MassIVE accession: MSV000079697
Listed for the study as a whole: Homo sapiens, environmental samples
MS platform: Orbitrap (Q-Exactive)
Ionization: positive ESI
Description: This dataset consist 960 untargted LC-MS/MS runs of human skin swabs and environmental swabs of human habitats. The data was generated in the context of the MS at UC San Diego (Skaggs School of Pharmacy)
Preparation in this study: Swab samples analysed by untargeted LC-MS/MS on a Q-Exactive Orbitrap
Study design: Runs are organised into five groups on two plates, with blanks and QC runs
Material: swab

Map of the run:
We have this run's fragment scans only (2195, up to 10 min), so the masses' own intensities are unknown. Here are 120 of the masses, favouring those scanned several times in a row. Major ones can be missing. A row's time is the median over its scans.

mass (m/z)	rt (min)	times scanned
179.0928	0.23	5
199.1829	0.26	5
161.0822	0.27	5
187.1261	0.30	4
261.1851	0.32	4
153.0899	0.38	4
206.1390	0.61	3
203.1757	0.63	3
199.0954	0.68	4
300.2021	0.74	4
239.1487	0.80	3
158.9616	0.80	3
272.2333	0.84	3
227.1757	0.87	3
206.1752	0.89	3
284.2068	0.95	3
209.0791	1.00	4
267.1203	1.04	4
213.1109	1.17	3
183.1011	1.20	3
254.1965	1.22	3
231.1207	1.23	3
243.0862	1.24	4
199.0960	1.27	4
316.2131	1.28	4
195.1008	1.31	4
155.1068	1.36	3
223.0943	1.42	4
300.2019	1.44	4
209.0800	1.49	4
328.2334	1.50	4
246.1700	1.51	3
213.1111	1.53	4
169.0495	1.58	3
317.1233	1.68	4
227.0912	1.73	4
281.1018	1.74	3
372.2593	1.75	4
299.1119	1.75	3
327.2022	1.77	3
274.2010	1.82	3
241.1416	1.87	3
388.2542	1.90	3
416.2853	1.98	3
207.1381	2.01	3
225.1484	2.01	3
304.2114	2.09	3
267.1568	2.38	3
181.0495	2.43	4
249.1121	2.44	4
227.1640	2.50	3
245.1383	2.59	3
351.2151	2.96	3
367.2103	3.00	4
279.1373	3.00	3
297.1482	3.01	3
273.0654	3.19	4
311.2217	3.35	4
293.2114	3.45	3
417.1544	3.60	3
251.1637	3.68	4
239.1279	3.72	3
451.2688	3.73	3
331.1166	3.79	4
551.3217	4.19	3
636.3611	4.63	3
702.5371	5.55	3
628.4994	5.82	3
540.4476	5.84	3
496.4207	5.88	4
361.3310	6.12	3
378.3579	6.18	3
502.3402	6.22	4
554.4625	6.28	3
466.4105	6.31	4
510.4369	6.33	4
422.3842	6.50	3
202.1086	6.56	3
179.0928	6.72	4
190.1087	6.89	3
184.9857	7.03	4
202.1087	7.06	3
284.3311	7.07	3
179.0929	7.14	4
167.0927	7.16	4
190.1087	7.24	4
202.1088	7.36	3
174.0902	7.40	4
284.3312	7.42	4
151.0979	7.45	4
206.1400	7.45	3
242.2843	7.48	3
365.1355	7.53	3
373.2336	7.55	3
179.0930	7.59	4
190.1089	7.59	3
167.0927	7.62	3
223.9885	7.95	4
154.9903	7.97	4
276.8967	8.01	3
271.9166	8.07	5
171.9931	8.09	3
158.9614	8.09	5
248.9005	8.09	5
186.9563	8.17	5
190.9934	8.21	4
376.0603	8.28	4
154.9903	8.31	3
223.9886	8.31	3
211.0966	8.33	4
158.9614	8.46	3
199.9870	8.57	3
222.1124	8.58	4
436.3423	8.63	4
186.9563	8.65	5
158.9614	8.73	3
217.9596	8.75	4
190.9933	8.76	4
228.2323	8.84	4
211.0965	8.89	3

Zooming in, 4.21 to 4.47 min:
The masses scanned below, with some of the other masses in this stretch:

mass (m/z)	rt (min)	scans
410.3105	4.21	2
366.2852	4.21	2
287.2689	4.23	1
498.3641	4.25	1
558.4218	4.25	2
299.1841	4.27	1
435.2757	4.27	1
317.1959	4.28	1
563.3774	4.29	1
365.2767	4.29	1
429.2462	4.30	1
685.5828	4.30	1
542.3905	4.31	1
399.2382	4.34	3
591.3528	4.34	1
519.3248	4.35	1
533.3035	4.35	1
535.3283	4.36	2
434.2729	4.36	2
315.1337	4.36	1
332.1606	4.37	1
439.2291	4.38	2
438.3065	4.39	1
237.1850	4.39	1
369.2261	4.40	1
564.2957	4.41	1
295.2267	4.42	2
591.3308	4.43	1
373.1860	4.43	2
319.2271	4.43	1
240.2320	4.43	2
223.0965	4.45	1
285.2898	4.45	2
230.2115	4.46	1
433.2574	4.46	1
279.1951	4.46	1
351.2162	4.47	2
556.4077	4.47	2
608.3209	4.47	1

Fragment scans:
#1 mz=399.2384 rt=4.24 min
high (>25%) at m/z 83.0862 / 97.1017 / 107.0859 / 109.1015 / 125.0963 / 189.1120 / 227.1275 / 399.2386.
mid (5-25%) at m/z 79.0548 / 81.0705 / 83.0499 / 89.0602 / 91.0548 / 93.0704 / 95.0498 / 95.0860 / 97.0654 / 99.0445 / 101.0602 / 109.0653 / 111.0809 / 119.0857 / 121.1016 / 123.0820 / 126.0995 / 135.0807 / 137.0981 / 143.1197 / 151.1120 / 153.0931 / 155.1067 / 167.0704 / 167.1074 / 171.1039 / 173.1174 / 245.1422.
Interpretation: Fragment formulas: 227.1275 C12H19O4+, 189.1120 C9H17O4+, 125.0963 C8H13O+, 109.1015 C8H13+, 97.1017 C7H13+, 83.0862 C6H11+. Ion C21H35O7+, likely [M+H]+ of C21H34O7; structure open.

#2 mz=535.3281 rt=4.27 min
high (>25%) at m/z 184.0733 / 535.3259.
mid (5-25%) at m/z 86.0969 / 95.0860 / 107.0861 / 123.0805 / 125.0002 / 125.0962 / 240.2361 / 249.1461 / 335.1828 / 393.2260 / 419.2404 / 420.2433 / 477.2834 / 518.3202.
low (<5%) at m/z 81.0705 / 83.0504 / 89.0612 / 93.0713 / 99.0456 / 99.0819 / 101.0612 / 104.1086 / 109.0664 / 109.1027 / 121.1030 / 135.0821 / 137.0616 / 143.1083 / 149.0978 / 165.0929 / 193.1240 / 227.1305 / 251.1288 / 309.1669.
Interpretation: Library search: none. No formula scored well. Low-mass fragments fit 125.0962 C8H13O+, 123.0805 C8H11O+, 107.0861 C8H11+, 95.0860 C7H11+, 86.0969 C5H12N+.

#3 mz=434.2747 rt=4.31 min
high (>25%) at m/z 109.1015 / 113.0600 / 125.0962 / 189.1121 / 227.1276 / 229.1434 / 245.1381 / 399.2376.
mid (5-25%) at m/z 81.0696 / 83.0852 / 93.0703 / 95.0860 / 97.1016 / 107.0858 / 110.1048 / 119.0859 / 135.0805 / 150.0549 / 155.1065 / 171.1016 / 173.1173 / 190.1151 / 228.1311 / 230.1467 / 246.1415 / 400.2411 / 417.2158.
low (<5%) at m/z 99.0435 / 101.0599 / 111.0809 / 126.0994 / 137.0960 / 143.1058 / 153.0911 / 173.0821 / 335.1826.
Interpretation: Ion C21H40NO8+, likely [M+NH4]+ of C21H36O8; structure open.

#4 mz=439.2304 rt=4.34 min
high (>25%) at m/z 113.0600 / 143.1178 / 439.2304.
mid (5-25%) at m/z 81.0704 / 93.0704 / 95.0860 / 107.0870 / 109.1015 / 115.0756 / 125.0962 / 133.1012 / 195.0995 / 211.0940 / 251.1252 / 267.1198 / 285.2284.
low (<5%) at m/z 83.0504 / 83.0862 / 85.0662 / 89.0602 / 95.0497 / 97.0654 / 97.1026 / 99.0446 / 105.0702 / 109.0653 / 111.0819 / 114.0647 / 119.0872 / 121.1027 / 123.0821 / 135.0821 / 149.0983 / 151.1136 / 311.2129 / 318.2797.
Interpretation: Comes out with scan 3, and together they fit one molecule, C21H36O8, as [M+NH4]+ there and [M+Na]+ here. That would make the ion C21H36NaO8+.

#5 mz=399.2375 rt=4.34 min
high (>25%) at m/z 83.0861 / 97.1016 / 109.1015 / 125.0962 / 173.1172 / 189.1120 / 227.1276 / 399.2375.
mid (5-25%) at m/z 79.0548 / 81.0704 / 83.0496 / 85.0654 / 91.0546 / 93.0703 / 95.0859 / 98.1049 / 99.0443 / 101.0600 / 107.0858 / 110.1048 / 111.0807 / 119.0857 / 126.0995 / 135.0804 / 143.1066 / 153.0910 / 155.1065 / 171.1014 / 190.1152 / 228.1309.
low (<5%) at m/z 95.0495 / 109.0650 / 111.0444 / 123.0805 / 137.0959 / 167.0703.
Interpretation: Peaks explained: 227.1276 C12H19O4+, 189.1120 C9H17O4+, 125.0962 C8H13O+, 109.1015 C8H13+, 97.1016 C7H13+, 83.0861 C6H11+. Ion C21H35O7+, likely [M+H]+ of C21H34O7; structure open.

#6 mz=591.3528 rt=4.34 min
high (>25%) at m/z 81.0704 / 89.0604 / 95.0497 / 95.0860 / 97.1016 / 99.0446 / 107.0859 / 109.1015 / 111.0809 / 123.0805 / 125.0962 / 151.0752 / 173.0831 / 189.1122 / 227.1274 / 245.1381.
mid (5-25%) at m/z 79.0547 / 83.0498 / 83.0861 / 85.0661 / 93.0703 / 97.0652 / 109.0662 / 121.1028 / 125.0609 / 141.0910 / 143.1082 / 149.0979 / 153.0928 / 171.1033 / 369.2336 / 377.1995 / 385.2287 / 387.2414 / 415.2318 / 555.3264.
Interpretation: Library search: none. Candidate ion formulas, none certain: C33H51O9+ 0.80. If C33H51O9+: fragments: 227.1274 C12H19O4+, 189.1122 C9H17O4+, 125.0962 C8H13O+.

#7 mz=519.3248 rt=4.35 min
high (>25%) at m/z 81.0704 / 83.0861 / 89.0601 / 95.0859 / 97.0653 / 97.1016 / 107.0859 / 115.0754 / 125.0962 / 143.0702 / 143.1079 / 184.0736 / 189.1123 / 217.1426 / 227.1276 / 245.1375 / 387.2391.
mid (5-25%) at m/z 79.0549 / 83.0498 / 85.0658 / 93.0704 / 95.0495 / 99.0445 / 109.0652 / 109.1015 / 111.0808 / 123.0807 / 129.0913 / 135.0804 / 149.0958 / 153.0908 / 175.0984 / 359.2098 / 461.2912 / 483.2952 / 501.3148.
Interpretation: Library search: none. Candidate ion formulas, none certain: C29H47N2O4S+ 0.53. If C29H47N2O4S+: assigned ions: 217.1426 C11H21O4+, 189.1123 C9H17O4+, 125.0962 C8H13O+, 107.0859 C8H11+, 97.1016 C7H13+, 83.0861 C6H11+. Precursor loses H2O to 501.3148.

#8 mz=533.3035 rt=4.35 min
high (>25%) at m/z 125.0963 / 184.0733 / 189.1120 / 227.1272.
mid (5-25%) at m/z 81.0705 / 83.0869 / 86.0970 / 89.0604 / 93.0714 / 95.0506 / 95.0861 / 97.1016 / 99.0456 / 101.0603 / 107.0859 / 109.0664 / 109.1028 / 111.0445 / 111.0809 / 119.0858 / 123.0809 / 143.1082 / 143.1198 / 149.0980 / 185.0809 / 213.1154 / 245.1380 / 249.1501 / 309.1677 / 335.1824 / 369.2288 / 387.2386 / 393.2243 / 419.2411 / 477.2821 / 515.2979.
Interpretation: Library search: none. No formula scored well. Low-mass fragments fit 125.0963 C8H13O+, 111.0445 C6H7O2+, 107.0859 C8H11+, 97.1016 C7H13+, 95.0861 C7H11+.

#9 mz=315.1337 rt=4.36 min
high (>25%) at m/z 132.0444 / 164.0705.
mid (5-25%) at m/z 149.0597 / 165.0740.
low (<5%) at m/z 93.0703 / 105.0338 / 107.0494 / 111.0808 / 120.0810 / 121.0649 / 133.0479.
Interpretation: Likely COC(=O)Nc1ccc(Cc2ccc(NC(=O)OC)cc2)cc1 (C17H18N2O4, [M+H]+). Class: Benzene and substituted derivatives.
Candidates for C17H18N2O4 [M+H]+, with the chance of each:
COC(=O)Nc1ccc(Cc2ccc(NC(=O)OC)cc2)cc1: 0.74
something else: 0.26

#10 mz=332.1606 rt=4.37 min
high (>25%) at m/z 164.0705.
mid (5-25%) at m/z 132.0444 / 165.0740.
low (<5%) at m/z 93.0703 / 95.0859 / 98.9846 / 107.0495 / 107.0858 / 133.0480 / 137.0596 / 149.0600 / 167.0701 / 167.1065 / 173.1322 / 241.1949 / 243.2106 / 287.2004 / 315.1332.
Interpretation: Comes out with scan 9, and the two masses fit one molecule, C17H18N2O4, as [M+H]+ there and [M+NH4]+ here. Likely COC(=O)Nc1ccc(Cc2ccc(NC(=O)OC)cc2)cc1 (C17H18N2O4, [M+NH4]+). Class: Benzene and substituted derivatives.
Candidates for C17H18N2O4 [M+NH4]+, with the chance of each:
COC(=O)Nc1ccc(Cc2ccc(NC(=O)OC)cc2)cc1: 0.79
something else: 0.21

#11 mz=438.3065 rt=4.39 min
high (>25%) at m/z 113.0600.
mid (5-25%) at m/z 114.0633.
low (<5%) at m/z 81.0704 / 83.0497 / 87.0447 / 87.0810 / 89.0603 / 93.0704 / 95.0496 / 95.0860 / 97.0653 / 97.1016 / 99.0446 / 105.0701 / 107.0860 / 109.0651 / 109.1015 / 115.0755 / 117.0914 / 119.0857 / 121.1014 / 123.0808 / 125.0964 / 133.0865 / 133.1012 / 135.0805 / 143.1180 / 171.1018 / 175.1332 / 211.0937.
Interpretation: Ion C21H44NO8+, likely [M+NH4]+ of C21H40O8; structure open.

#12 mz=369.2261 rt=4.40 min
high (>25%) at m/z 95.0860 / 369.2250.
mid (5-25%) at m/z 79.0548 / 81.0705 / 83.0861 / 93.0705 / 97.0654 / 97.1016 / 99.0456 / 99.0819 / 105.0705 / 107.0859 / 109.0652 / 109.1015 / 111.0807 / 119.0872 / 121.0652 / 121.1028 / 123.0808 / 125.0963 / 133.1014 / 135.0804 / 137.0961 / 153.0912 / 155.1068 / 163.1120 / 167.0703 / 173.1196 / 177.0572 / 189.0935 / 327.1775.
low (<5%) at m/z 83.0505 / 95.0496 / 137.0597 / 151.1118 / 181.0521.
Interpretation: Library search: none. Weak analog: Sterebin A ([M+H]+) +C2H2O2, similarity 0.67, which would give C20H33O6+. No formula scored well. Low-mass fragments fit 125.0963 C8H13O+, 109.1015 C8H13+, 107.0859 C8H11+, 95.0860 C7H11+, 81.0705 C6H9+.

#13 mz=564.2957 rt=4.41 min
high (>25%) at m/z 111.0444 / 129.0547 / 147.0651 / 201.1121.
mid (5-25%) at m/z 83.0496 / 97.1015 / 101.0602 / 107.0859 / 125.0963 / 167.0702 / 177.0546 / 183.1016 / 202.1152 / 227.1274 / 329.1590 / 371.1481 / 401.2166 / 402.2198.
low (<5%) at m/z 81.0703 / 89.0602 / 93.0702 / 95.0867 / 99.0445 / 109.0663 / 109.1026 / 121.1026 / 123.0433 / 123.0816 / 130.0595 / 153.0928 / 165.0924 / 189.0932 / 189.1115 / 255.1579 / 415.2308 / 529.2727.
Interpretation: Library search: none. No formula scored well. Low-mass fragments fit 129.0547 C6H9O3+, 125.0963 C8H13O+, 111.0444 C6H7O2+, 101.0602 C5H9O2+, 97.1015 C7H13+.

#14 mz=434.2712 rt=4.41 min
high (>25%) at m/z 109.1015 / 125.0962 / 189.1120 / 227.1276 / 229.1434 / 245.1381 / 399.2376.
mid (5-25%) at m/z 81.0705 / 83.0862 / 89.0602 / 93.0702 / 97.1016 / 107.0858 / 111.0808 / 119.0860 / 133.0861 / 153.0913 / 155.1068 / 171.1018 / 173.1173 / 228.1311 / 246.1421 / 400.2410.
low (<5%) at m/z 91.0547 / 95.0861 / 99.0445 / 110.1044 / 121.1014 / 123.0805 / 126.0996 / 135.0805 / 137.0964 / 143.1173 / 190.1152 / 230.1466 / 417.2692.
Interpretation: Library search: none. No formula scored well. Low-mass fragments fit 173.1173 C9H17O3+, 125.0962 C8H13O+, 109.1015 C8H13+, 97.1016 C7H13+, 89.0602 C4H9O2+.

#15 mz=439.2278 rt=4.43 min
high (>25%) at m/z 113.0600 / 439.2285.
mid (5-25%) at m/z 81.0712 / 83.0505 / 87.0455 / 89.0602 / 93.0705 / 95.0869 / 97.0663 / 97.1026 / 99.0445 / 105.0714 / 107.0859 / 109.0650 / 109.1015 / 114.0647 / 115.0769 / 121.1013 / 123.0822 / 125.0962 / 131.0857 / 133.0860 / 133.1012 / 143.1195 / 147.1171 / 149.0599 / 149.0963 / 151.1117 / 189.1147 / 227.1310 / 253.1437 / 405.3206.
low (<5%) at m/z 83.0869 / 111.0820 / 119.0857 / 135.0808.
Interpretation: Comes out with scan 3, and the two masses fit one molecule, C21H36O8, as [M+NH4]+ there and [M+Na]+ here. From this scan alone: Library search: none. No formula scored well. Low-mass fragments fit 133.1012 C10H13+, 125.0962 C8H13O+, 113.0600 C6H9O2+, 107.0859 C8H11+, 89.0602 C4H9O2+. Commonly read as 89.0602 (polyethylene glycol unit), though other structures fit.

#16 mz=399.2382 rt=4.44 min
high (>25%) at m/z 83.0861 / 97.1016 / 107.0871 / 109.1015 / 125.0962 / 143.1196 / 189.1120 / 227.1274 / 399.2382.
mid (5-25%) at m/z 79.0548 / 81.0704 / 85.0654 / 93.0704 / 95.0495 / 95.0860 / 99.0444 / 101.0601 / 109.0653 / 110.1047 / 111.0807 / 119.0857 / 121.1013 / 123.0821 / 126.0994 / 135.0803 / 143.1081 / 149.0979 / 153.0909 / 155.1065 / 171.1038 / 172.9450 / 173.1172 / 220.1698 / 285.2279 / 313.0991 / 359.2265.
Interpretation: Ion C21H35O7+, likely [M+H]+ of C21H34O7; structure open.

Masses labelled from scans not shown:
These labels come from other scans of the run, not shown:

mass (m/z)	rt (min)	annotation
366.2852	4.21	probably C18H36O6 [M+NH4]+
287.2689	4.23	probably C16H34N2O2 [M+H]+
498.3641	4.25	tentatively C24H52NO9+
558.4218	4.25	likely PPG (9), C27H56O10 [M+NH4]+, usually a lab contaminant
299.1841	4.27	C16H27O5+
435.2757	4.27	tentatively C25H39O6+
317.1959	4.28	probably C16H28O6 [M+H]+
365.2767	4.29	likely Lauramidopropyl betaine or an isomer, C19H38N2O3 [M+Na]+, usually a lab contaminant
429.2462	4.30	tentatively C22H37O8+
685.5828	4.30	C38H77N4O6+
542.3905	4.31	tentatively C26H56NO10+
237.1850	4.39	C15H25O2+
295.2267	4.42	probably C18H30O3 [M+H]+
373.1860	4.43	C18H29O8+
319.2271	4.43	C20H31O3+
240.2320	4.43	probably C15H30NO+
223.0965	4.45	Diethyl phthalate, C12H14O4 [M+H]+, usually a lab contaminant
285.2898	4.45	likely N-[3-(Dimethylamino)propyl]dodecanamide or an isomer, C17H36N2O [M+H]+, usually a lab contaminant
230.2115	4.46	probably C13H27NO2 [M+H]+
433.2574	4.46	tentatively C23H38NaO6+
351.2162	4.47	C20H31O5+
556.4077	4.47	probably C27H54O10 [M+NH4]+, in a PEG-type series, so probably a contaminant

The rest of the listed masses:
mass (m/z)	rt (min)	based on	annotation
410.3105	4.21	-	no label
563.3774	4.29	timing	probably [M+Na]+ of the molecule that gives 558.4218 (likely PPG (9)), usually a lab contaminant
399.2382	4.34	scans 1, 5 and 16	probably C21H34O7 [M+H]+
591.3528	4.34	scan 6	no label
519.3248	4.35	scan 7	no label
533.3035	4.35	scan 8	no label
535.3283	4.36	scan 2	no label
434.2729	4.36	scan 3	probably C21H36O8 [M+NH4]+
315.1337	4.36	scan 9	likely COC(=O)Nc1ccc(Cc2ccc(NC(=O)OC)cc2)cc1, C17H18N2O4 [M+H]+, usually a lab contaminant
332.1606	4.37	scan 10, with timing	probably [M+NH4]+ of the molecule that gives 315.1337 (likely COC(=O)Nc1ccc(Cc2ccc(NC(=O)OC)cc2)cc1), usually a lab contaminant
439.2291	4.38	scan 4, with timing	probably [M+Na]+ of the molecule that gives 434.2729 (C21H36O8)
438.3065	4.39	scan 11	probably C21H40O8 [M+NH4]+
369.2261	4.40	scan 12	no label
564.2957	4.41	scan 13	no label
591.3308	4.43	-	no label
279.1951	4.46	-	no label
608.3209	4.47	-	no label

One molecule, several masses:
- At 4.25 min, 2 masses probably come from one molecule, likely PPG (9) (C27H56O10), usually a lab contaminant: 558.4218 [M+NH4]+ and 563.3774 [M+Na]+.
- At 4.36 min, 2 masses probably come from one molecule, C21H36O8: 434.2729 [M+NH4]+ and 439.2291 [M+Na]+.
- At 4.36 min, 2 masses probably come from one molecule, likely COC(=O)Nc1ccc(Cc2ccc(NC(=O)OC)cc2)cc1 (C17H18N2O4), usually a lab contaminant: 315.1337 [M+H]+ and 332.1606 [M+NH4]+.